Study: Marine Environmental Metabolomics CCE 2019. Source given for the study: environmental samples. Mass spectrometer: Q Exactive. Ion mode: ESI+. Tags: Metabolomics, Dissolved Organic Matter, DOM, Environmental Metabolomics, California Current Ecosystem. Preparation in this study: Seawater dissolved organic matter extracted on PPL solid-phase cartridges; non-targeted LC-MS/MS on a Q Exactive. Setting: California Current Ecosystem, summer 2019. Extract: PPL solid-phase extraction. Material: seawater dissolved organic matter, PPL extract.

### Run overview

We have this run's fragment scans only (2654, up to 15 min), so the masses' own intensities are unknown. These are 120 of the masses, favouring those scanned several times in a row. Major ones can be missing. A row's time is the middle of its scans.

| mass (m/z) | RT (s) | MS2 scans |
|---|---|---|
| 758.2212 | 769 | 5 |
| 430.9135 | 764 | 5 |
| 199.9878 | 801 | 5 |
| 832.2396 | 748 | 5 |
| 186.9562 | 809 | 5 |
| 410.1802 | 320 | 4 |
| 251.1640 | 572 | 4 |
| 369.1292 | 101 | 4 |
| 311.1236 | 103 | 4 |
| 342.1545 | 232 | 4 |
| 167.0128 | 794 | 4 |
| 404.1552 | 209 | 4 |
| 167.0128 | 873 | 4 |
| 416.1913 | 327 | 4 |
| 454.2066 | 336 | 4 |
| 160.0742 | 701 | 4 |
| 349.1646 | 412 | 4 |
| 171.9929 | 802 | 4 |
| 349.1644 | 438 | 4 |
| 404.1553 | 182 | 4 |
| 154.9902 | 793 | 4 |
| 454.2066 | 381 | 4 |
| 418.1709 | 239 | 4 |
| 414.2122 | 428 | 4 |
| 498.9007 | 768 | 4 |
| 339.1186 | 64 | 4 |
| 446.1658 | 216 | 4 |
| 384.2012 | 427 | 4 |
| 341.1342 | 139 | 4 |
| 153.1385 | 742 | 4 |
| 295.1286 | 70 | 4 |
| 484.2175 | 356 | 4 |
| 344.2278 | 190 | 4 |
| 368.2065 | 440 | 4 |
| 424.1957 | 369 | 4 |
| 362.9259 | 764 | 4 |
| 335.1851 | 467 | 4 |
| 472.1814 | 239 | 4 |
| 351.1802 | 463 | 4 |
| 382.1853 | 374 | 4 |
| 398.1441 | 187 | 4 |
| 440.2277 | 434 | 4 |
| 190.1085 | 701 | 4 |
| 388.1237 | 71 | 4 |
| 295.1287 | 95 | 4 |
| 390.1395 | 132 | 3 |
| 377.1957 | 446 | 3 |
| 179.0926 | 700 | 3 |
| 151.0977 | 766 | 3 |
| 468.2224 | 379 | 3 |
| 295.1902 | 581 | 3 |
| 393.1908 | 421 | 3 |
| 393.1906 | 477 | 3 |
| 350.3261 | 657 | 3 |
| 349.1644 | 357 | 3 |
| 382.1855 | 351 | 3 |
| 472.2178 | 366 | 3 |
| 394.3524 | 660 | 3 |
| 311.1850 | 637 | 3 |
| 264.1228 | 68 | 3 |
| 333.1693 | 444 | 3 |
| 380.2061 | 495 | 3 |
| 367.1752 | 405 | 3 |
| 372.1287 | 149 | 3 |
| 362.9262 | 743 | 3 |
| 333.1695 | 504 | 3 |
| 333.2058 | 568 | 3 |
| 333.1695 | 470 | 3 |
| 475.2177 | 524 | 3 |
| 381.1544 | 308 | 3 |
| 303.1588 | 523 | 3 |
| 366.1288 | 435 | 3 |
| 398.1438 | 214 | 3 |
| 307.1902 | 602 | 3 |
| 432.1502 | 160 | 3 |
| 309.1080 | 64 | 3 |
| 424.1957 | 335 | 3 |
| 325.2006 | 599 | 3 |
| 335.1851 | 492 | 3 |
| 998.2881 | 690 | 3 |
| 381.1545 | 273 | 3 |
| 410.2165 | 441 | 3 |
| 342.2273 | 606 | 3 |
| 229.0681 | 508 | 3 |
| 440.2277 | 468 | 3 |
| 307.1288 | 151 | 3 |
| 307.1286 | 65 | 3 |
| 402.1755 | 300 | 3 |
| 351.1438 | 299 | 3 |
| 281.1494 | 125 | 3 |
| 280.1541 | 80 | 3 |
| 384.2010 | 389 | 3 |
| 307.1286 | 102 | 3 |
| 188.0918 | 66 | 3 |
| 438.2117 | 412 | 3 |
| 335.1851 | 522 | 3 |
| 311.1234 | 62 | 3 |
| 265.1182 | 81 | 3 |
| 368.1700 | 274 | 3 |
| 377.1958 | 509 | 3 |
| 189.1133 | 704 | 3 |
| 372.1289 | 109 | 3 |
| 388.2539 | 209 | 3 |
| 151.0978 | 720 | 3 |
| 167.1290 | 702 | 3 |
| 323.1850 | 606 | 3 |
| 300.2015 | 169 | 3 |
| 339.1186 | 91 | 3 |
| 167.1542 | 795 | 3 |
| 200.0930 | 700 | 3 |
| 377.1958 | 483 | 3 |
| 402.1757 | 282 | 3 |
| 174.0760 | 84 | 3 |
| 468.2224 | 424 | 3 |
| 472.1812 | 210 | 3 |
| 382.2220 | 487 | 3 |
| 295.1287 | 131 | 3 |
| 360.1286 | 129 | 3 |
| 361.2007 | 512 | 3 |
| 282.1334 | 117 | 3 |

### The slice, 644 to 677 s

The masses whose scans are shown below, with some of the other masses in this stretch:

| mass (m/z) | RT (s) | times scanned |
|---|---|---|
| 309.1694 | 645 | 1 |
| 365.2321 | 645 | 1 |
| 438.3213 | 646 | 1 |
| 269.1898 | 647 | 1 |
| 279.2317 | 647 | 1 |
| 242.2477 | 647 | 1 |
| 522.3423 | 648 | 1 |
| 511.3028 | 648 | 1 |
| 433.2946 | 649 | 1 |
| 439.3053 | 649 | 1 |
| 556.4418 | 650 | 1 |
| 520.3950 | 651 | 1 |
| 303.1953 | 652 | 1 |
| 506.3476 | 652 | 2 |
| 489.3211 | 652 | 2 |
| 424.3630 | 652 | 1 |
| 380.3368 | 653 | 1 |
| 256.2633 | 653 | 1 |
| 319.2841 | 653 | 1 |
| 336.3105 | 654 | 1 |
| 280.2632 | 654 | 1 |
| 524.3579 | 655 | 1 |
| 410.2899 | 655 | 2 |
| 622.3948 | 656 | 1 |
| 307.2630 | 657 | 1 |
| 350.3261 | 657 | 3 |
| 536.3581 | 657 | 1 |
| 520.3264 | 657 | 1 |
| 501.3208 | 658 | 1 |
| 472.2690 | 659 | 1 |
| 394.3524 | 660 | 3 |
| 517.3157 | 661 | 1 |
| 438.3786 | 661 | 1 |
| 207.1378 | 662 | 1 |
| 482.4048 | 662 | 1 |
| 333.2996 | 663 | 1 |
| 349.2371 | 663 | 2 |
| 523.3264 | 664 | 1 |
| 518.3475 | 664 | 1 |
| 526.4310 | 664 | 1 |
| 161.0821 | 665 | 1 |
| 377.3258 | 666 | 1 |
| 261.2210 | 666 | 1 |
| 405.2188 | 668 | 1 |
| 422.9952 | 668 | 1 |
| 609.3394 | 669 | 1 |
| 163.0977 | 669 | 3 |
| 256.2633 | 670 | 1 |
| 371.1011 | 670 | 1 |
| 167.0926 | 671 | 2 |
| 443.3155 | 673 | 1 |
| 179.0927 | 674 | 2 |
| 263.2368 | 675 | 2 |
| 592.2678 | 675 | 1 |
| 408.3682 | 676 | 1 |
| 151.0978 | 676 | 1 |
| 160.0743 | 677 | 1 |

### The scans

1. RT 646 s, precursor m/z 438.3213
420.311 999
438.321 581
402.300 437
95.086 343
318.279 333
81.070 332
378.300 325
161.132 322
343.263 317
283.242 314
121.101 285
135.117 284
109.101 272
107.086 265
Composition C25H44NO5+; not identified further. (p = 0.99).
Fragment ions: 81.070 C6H9+; 95.086 C7H11+; 107.086 C8H11+; 109.101 C8H13+; 121.101 C9H13+; 135.117 C10H15+; 161.132 C12H17+; 318.279 C21H36NO+; 343.263 C23H35O2+; 402.300 C25H40NO3+; 420.311 C25H42NO4+; 438.321 C25H44NO5+ precursor

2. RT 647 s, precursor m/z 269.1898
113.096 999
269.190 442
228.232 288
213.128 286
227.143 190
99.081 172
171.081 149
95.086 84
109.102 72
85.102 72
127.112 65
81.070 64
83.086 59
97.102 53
Composition C19H25O+; not identified further. (p = 0.97).
Fragment ions: 81.070 C6H9+; 83.086 C6H11+; 85.102 C6H13+; 95.086 C7H11+; 97.102 C7H13+; 99.081 C6H11O+; 109.102 C8H13+; 113.096 C7H13O+; 127.112 C8H15O+; 171.081 C12H11O+; 213.128 C15H17O+; 227.143 C16H19O+; 269.190 C19H25O+ precursor

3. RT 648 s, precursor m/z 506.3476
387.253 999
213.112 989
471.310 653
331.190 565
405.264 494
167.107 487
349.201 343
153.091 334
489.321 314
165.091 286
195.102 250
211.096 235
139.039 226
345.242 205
Composition C29H48NO6+; not identified further. (p = 1.00).
Fragment ions: 139.039 C7H7O3+; 153.091 C9H13O2+; 165.091 C10H13O2+; 167.107 C10H15O2+; 195.102 C11H15O3+; 211.096 C11H15O4+; 213.112 C11H17O4+; 331.190 C20H27O4+; 345.242 C22H33O3+; 349.201 C20H29O5+; 387.253 C24H35O4+; 405.264 C24H37O5+; 471.310 C29H43O5+; 489.321 C29H45O6+

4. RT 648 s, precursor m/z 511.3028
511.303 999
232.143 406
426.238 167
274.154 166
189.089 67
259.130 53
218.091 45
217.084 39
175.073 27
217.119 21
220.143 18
Composition C29H44NaO6+; not identified further. This ion alone may not settle the call. (p = 0.98).
Fragment ions: 175.073 C9H12NaO2+; 189.089 C10H14NaO2+; 217.084 C11H14NaO3+; 218.091 C11H15NaO3+•; 259.130 C14H20NaO3+; 274.154 C15H23NaO3+•; 426.238 C24H35NaO5+•; 511.303 C29H44NaO6+ precursor

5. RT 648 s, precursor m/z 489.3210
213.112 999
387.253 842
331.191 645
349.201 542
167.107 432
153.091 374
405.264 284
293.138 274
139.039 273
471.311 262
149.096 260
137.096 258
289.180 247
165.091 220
Composition C29H45O6+; not identified further. (p = 1.00).
Fragment ions: 137.096 C9H13O+; 139.039 C7H7O3+; 149.096 C10H13O+; 153.091 C9H13O2+; 165.091 C10H13O2+; 167.107 C10H15O2+; 213.112 C11H17O4+; 289.180 C18H25O3+; 293.138 C16H21O5+; 331.191 C20H27O4+; 349.201 C20H29O5+; 387.253 C24H35O4+; 405.264 C24H37O5+; 471.311 C29H43O5+

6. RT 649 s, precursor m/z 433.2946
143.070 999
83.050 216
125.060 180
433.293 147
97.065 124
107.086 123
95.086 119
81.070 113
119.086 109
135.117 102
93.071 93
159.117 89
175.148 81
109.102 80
Composition C26H41O5+; not identified further. (p = 1.00).
Fragment ions: 81.070 C6H9+; 83.050 C5H7O+; 93.071 C7H9+; 95.086 C7H11+; 97.065 C6H9O+; 107.086 C8H11+; 109.102 C8H13+; 119.086 C9H11+; 125.060 C7H9O2+; 135.117 C10H15+; 143.070 C7H11O3+; 159.117 C12H15+; 175.148 C13H19+; 433.293 C26H41O5+ precursor

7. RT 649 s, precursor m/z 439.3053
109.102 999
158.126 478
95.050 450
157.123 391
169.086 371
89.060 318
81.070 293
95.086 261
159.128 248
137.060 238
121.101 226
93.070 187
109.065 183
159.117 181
Likely formula C25H42O6 ([M+H]+, ion C25H43O6+). (p = 0.94).
Fragment ions: 81.070 C6H9+; 93.070 C7H9+; 95.050 C6H7O+; 95.086 C7H11+; 109.065 C7H9O+; 109.102 C8H13+; 121.101 C9H13+; 137.060 C8H9O2+; 157.123 C9H17O2+; 159.117 C12H15+; 169.086 C9H13O3+

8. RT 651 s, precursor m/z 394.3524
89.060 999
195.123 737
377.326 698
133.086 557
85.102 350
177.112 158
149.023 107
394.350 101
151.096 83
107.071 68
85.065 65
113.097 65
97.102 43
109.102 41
Likely formula C21H44O5 ([M+NH4]+, ion C21H48NO5+). (p = 0.97). Class: Organooxygen compounds.
Chance of each structure for C21H44O5 [M+NH4]+: 2-[2-[2-(2-tridecoxyethoxy)ethoxy]ethoxy]ethanol, CCCCCCCCCCCCCOCCOCCOCCOCCO: 39%; 2-[2-[2-[2-(11-methyldodecoxy)ethoxy]ethoxy]ethoxy]ethanol, CC(C)CCCCCCCCCCOCCOCCOCCOCCO: 11%; CCCCCCCCCC(C)CCOCCOCCOCCOCCO (in silico): 3%; none of these: 47%
Fragment ions: 85.065 C5H9O+; 85.102 C6H13+; 97.102 C7H13+; 107.071 C4H11O3+; 109.102 C8H13+; 113.097 C7H13O+; 151.096 C6H15O4+; 195.123 C8H19O5+; 377.326 C21H45O5+; 394.350 C21H48NO5+ precursor

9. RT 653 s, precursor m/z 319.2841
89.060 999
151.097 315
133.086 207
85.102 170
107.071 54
[M+H]+, C18H38O4, CCCCCCCCCCCCOCCOCCOCCO, Triethylene Glycol Monododecyl Ether [level 2] The spectrum does not place double bonds or branches.
Fragment ions: 85.102 C6H13+; 107.071 C4H11O3+; 151.097 C6H15O4+

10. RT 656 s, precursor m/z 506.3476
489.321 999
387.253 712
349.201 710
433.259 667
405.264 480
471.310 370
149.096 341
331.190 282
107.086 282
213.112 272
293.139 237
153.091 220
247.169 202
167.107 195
Likely formula C29H44O6 ([M+NH4]+, ion C29H48NO6+). (p = 0.97).
Fragment ions: 107.086 C8H11+; 149.096 C10H13O+; 153.091 C9H13O2+; 167.107 C10H15O2+; 213.112 C11H17O4+; 247.169 C16H23O2+; 293.139 C16H21O5+; 405.264 C24H37O5+; 433.259 C25H37O6+; 489.321 C29H45O6+

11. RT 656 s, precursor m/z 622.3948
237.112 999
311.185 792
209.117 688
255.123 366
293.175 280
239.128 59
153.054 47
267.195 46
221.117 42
Ion formula probably C34H56NO9+. (p = 0.67).
Fragment ions: 153.054 C8H9O3+; 209.117 C12H17O3+; 221.117 C13H17O3+; 237.112 C13H17O4+; 239.128 C13H19O4+; 255.123 C13H19O5+; 293.175 C17H25O4+; 311.185 C17H27O5+

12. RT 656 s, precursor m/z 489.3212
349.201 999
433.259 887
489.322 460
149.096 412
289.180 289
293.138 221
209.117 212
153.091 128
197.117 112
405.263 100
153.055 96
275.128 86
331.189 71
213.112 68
Appears at about the same time as scan 10, and the two masses fit one molecule, C29H44O6, as [M+NH4]+ there and [M+H]+ here. That would make the ion C29H45O6+.
Fragment ions: 149.096 C10H13O+; 153.055 C8H9O3+; 153.091 C9H13O2+; 197.117 C11H17O3+; 209.117 C12H17O3+; 213.112 C11H17O4+; 275.128 C16H19O4+; 289.180 C18H25O3+; 293.138 C16H21O5+; 349.201 C20H29O5+; 405.263 C24H37O5+; 433.259 C25H37O6+; 489.322 C29H45O6+ precursor

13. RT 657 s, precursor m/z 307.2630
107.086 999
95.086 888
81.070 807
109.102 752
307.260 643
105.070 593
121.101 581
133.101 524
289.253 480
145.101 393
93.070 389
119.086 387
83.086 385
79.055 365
C20H34O2, [M+H]+: FA 20:3 or an isomer (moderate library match).
Fragment ions: 79.055 C6H7+; 81.070 C6H9+; 83.086 C6H11+; 93.070 C7H9+; 95.086 C7H11+; 105.070 C8H9+; 107.086 C8H11+; 109.102 C8H13+; 119.086 C9H11+; 121.101 C9H13+; 133.101 C10H13+; 145.101 C11H13+; 289.253 C20H33O+

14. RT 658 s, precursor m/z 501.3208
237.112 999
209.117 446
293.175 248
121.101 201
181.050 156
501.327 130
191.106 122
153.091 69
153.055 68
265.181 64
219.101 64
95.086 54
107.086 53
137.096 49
Composition C30H45O6+; not identified further. (p = 0.99).
Fragment ions: 95.086 C7H11+; 107.086 C8H11+; 121.101 C9H13+; 137.096 C9H13O+; 153.055 C8H9O3+; 153.091 C9H13O2+; 181.050 C9H9O4+; 191.106 C12H15O2+; 209.117 C12H17O3+; 219.101 C13H15O3+; 237.112 C13H17O4+; 265.181 C16H25O3+; 293.175 C17H25O4+; 501.327 C30H45O6+ precursor

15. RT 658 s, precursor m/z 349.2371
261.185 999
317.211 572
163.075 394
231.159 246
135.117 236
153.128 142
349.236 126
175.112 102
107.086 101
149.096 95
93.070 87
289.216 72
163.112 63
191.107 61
Likely formula C21H32O4 ([M+H]+, ion C21H33O4+). (p = 0.90).
Fragment ions: 93.070 C7H9+; 107.086 C8H11+; 135.117 C10H15+; 149.096 C10H13O+; 153.128 C10H17O+; 163.075 C10H11O2+; 163.112 C11H15O+; 175.112 C12H15O+; 191.107 C12H15O2+; 231.159 C12H23O4+; 261.185 C17H25O2+; 289.216 C19H29O2+; 317.211 C20H29O3+; 349.236 C21H33O4+ precursor

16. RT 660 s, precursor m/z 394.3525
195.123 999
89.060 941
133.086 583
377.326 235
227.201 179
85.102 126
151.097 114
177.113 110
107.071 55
Likely formula C21H44O5 ([M+NH4]+, ion C21H48NO5+). (p = 0.95). Class: Organooxygen compounds.
Chance of each structure for C21H44O5 [M+NH4]+: 2-[2-[2-(2-tridecoxyethoxy)ethoxy]ethoxy]ethanol, CCCCCCCCCCCCCOCCOCCOCCOCCO: 13%; 2-[2-[2-(2-tridecan-7-yloxyethoxy)ethoxy]ethoxy]ethanol, CCCCCCC(CCCCCC)OCCOCCOCCOCCO: 6%; CCCCCCCCCCCC(C)OCCOCCOCCOCCO (in silico): 4%; none of these: 77%
Fragment ions: 85.102 C6H13+; 107.071 C4H11O3+; 151.097 C6H15O4+; 195.123 C8H19O5+; 377.326 C21H45O5+

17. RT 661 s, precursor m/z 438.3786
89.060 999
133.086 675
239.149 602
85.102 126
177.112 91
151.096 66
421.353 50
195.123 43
Likely formula C23H48O6 ([M+NH4]+, ion C23H52NO6+). (p = 0.98). Class: Organooxygen compounds.
Fragment ions: 85.102 C6H13+; 151.096 C6H15O4+; 195.123 C8H19O5+; 239.149 C10H23O6+; 421.353 C23H49O6+

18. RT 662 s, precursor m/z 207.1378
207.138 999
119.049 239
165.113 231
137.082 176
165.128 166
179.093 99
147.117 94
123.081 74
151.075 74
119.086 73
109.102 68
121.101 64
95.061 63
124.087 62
Likely formula C13H18O2 ([M+H]+, ion C13H19O2+). (p = 0.77).
Fragment ions: 109.102 C8H13+; 119.049 C8H7O+; 119.086 C9H11+; 121.101 C9H13+; 123.081 C8H11O+; 147.117 C11H15+; 151.075 C9H11O2+; 165.128 C11H17O+; 207.138 C13H19O2+ precursor

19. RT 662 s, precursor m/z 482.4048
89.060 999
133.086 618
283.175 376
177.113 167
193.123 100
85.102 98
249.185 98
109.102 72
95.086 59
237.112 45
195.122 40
Likely formula C25H52O7 ([M+NH4]+, ion C25H56NO7+). (p = 0.96). Class: Organooxygen compounds.
Chance of each structure for C25H52O7 [M+NH4]+: CCCCCCCCCCCCCOCCOCCOCCOCCOCCOCCO: 50%; none of these: 50%
Fragment ions: 85.102 C6H13+; 95.086 C7H11+; 109.102 C8H13+; 193.123 C12H17O2+; 249.185 C16H25O2+; 283.175 C12H27O7+

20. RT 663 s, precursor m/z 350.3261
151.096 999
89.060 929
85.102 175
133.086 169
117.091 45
Likely formula C19H40O4 ([M+NH4]+, ion C19H44NO4+). (p = 0.94). Class: Organooxygen compounds.
Chance of each structure for C19H40O4 [M+NH4]+: 2-[2-(2-tridecoxyethoxy)ethoxy]ethanol, CCCCCCCCCCCCCOCCOCCOCCO: 54%; 2-[2-[2-(11-methyldodecoxy)ethoxy]ethoxy]ethanol, CC(C)CCCCCCCCCCOCCOCCOCCO: 7%; none of these: 39%
Fragment ions: 85.102 C6H13+; 117.091 C6H13O2+; 151.096 C6H15O4+

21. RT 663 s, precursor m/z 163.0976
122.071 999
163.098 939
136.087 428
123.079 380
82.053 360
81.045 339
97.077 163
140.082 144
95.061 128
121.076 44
Composition C8H11N4+; not identified further. (p = 1.00).
Fragment ions: 81.045 C4H5N2+; 95.061 C5H7N2+; 97.077 C5H9N2+; 121.076 C7H9N2+; 122.071 C6H8N3+; 123.079 C6H9N3+•; 136.087 C7H10N3+; 163.098 C8H11N4+ precursor

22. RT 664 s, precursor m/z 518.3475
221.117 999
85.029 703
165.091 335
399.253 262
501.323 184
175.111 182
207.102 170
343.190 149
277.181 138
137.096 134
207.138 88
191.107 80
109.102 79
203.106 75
Likely formula C30H44O6 ([M+NH4]+, ion C30H48NO6+). (p = 0.98).
Fragment ions: 85.029 C4H5O2+; 109.102 C8H13+; 137.096 C9H13O+; 165.091 C10H13O2+; 175.111 C12H15O+; 191.107 C12H15O2+; 203.106 C13H15O2+; 207.102 C12H15O3+; 207.138 C13H19O2+; 221.117 C13H17O3+; 277.181 C17H25O3+; 343.190 C21H27O4+; 399.253 C25H35O4+; 501.323 C30H45O6+

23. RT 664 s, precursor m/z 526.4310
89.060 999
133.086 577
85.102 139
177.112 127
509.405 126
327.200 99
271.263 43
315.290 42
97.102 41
Likely formula C27H56O8 ([M+NH4]+, ion C27H60NO8+). (p = 0.95). Class: Organooxygen compounds.
Chance of each structure for C27H56O8 [M+NH4]+: CCCCCCCCCCCCCOCCOCCOCCOCCOCCOCCOCCO: 19%; CCCCCCCCCCCC(C)OCCOCCOCCOCCOCCOCCOCCO (in silico): 10%; none of these: 71%
Fragment ions: 85.102 C6H13+; 97.102 C7H13+; 271.263 C17H35O2+; 509.405 C27H57O8+

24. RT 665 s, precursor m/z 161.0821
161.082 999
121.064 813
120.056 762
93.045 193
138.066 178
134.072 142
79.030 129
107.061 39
Composition C8H9N4+; not identified further. (p = 1.00).
Fragment ions: 79.030 C4H3N2+; 93.045 C5H5N2+; 107.061 C6H7N2+; 120.056 C6H6N3+; 121.064 C6H7N3+•; 134.072 C7H8N3+; 161.082 C8H9N4+ precursor

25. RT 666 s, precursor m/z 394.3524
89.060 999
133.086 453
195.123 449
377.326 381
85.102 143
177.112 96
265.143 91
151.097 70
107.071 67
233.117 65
Likely formula C21H44O5 ([M+NH4]+, ion C21H48NO5+). (p = 0.94). Class: Organooxygen compounds.
Chance of each structure for C21H44O5 [M+NH4]+: 2-[2-[2-(2-tridecoxyethoxy)ethoxy]ethoxy]ethanol, CCCCCCCCCCCCCOCCOCCOCCOCCO: 13%; 2-[2-[2-(2-tridecan-7-yloxyethoxy)ethoxy]ethoxy]ethanol, CCCCCCC(CCCCCC)OCCOCCOCCOCCO: 6%; CCCCCCCCCCCC(C)OCCOCCOCCOCCO (in silico): 4%; none of these: 77%
Fragment ions: 85.102 C6H13+; 107.071 C4H11O3+; 151.097 C6H15O4+; 195.123 C8H19O5+; 377.326 C21H45O5+

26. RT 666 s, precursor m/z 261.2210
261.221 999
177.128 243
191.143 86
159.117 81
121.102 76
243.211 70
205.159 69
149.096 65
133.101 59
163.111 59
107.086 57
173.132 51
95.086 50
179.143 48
Composition C18H29O+; not identified further. (p = 1.00).
Fragment ions: 95.086 C7H11+; 107.086 C8H11+; 121.102 C9H13+; 133.101 C10H13+; 149.096 C10H13O+; 159.117 C12H15+; 163.111 C11H15O+; 173.132 C13H17+; 177.128 C12H17O+; 179.143 C12H19O+; 191.143 C13H19O+; 205.159 C14H21O+; 243.211 C18H27+; 261.221 C18H29O+ precursor

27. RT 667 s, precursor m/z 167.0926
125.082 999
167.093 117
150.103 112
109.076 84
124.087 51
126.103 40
Likely formula C7H10N4O ([M+H]+, ion C7H11N4O+). (p = 0.94).
Chance of each structure for C7H10N4O [M+H]+: CC(=O)Nc1nc(C)nc(C)n1 (in silico): 6%; CC(=O)Nc1nnc(C)c(C)n1 (in silico): 5%; N-[6-(methylamino)pyrimidin-4-yl]acetamide, CNc1cc(NC(C)=O)ncn1: 4%; none of these: 85%
Fragment ions: 109.076 C6H9N2+; 124.087 C6H10N3+; 125.082 C5H9N4+; 167.093 C7H11N4O+ precursor

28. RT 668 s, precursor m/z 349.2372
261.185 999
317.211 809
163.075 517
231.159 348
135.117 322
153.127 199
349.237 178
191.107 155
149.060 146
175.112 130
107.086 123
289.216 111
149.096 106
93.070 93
Likely formula C21H32O4 ([M+H]+, ion C21H33O4+). (p = 0.90).
Fragment ions: 93.070 C7H9+; 107.086 C8H11+; 135.117 C10H15+; 149.060 C9H9O2+; 149.096 C10H13O+; 153.127 C10H17O+; 163.075 C10H11O2+; 175.112 C12H15O+; 191.107 C12H15O2+; 231.159 C12H23O4+; 261.185 C17H25O2+; 289.216 C19H29O2+; 317.211 C20H29O3+; 349.237 C21H33O4+ precursor

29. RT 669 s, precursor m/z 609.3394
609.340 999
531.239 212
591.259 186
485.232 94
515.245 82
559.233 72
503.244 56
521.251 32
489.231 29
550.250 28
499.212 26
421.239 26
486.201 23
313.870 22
Composition C34H50NaO8+; not identified further. This ion alone may not settle the call.

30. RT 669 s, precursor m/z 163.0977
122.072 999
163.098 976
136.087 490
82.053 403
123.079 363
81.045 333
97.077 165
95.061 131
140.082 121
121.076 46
Composition C8H11N4+; not identified further. (p = 1.00).
Fragment ions: 81.045 C4H5N2+; 95.061 C5H7N2+; 97.077 C5H9N2+; 121.076 C7H9N2+; 122.072 C6H8N3+; 123.079 C6H9N3+•; 136.087 C7H10N3+; 163.098 C8H11N4+ precursor

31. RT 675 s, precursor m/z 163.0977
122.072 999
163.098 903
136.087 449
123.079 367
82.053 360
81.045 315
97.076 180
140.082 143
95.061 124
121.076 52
Composition C8H11N4+; not identified further. (p = 1.00).
Fragment ions: 81.045 C4H5N2+; 95.061 C5H7N2+; 97.076 C5H9N2+; 121.076 C7H9N2+; 122.072 C6H8N3+; 123.079 C6H9N3+•; 136.087 C7H10N3+; 163.098 C8H11N4+ precursor

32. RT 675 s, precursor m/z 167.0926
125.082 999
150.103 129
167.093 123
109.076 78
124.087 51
Likely formula C7H10N4O ([M+H]+, ion C7H11N4O+). (p = 0.94). Class: Organonitrogen compounds.
Chance of each structure for C7H10N4O [M+H]+: CC(=O)Nc1nc(C)nc(C)n1 (in silico): 6%; CC(=O)Nc1nnc(C)c(C)n1 (in silico): 5%; N-[6-(methylamino)pyrimidin-4-yl]acetamide, CNc1cc(NC(C)=O)ncn1: 4%; none of these: 85%
Fragment ions: 109.076 C6H9N2+; 124.087 C6H10N3+; 125.082 C5H9N4+; 167.093 C7H11N4O+ precursor

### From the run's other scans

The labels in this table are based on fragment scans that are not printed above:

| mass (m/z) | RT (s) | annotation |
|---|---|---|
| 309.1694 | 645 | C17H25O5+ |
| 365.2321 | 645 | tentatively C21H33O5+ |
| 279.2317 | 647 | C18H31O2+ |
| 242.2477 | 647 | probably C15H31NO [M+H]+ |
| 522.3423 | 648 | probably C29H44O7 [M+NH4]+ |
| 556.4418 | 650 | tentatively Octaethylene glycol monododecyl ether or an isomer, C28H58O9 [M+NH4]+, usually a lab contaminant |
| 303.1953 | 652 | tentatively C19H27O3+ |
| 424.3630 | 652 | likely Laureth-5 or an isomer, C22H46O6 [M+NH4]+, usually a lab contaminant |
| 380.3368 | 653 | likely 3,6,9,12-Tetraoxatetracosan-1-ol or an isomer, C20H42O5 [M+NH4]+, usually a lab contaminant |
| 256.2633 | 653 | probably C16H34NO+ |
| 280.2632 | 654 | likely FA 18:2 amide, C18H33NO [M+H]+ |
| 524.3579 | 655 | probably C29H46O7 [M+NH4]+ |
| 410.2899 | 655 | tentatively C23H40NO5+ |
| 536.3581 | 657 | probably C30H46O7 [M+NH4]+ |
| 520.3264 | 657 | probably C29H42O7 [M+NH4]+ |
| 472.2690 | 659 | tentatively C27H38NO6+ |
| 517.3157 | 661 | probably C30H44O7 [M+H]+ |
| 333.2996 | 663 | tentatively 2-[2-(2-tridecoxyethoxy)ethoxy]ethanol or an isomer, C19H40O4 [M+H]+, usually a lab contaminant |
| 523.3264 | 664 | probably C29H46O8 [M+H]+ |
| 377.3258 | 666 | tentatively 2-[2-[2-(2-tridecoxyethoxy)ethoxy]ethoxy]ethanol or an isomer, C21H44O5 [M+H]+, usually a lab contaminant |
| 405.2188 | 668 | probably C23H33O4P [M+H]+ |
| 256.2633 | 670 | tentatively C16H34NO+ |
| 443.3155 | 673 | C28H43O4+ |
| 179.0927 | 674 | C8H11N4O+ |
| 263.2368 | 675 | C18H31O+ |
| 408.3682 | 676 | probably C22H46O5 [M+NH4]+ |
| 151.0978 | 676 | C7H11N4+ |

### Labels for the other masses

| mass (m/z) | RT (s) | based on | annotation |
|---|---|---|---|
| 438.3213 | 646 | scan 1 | C25H44NO5+ |
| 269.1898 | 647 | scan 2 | C19H25O+ |
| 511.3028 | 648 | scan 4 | probably C29H44NaO6+ |
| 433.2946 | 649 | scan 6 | C26H41O5+ |
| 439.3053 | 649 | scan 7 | probably C25H42O6 [M+H]+ |
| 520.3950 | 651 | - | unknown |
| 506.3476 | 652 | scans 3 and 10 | probably C29H44O6 [M+NH4]+ |
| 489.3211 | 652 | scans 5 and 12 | C29H45O6+ |
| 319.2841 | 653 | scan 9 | putatively Triethylene Glycol Monododecyl Ether or an isomer, C18H38O4 [M+H]+, usually a lab contaminant |
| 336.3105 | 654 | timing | probably [M+NH4]+ of the molecule that gives 319.2841 (putatively Triethylene Glycol Monododecyl Ether or an isomer), usually a lab contaminant |
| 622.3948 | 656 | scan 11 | tentatively C34H56NO9+ |
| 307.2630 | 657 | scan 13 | tentatively FA 20:3 or an isomer, C20H34O2 [M+H]+ |
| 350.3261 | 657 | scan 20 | probably C19H40O4 [M+NH4]+, in a PEG-type series, so probably a contaminant |
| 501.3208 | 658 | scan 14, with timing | probably [M+H-H2O]+ of the molecule that gives 536.3581 (C30H46O7) |
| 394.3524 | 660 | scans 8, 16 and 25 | probably C21H44O5 [M+NH4]+, in a PEG-type series, so probably a contaminant |
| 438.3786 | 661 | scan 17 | probably C23H48O6 [M+NH4]+, in a PEG-type series, so probably a contaminant |
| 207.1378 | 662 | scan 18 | probably C13H18O2 [M+H]+ |
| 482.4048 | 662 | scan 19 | probably C25H52O7 [M+NH4]+, in a PEG-type series, so probably a contaminant |
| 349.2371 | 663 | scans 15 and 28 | probably C21H32O4 [M+H]+ |
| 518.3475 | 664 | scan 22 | probably C30H44O6 [M+NH4]+ |
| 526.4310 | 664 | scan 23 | probably C27H56O8 [M+NH4]+, in a PEG-type series, so probably a contaminant |
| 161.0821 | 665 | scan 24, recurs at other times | C8H9N4+ (perhaps background, or a peak's tail) |
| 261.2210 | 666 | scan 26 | C18H29O+ |
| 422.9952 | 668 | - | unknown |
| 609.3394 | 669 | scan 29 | probably C34H50NaO8+ |
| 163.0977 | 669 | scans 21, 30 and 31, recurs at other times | C8H11N4+ (perhaps background, or a peak's tail) |
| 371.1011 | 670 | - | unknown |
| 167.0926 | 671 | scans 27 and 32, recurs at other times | probably C7H10N4O [M+H]+ (perhaps background, or a peak's tail) |
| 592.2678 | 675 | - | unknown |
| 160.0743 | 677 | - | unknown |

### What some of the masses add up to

- At 653 s, 2 masses probably come from one molecule, putatively Triethylene Glycol Monododecyl Ether or an isomer (C18H38O4), usually a lab contaminant: 319.2841 [M+H]+ and 336.3105 [M+NH4]+.
- At 657 s, 2 masses probably come from one molecule, C30H46O7: 536.3581 [M+NH4]+ and 501.3208 [M+H-H2O]+.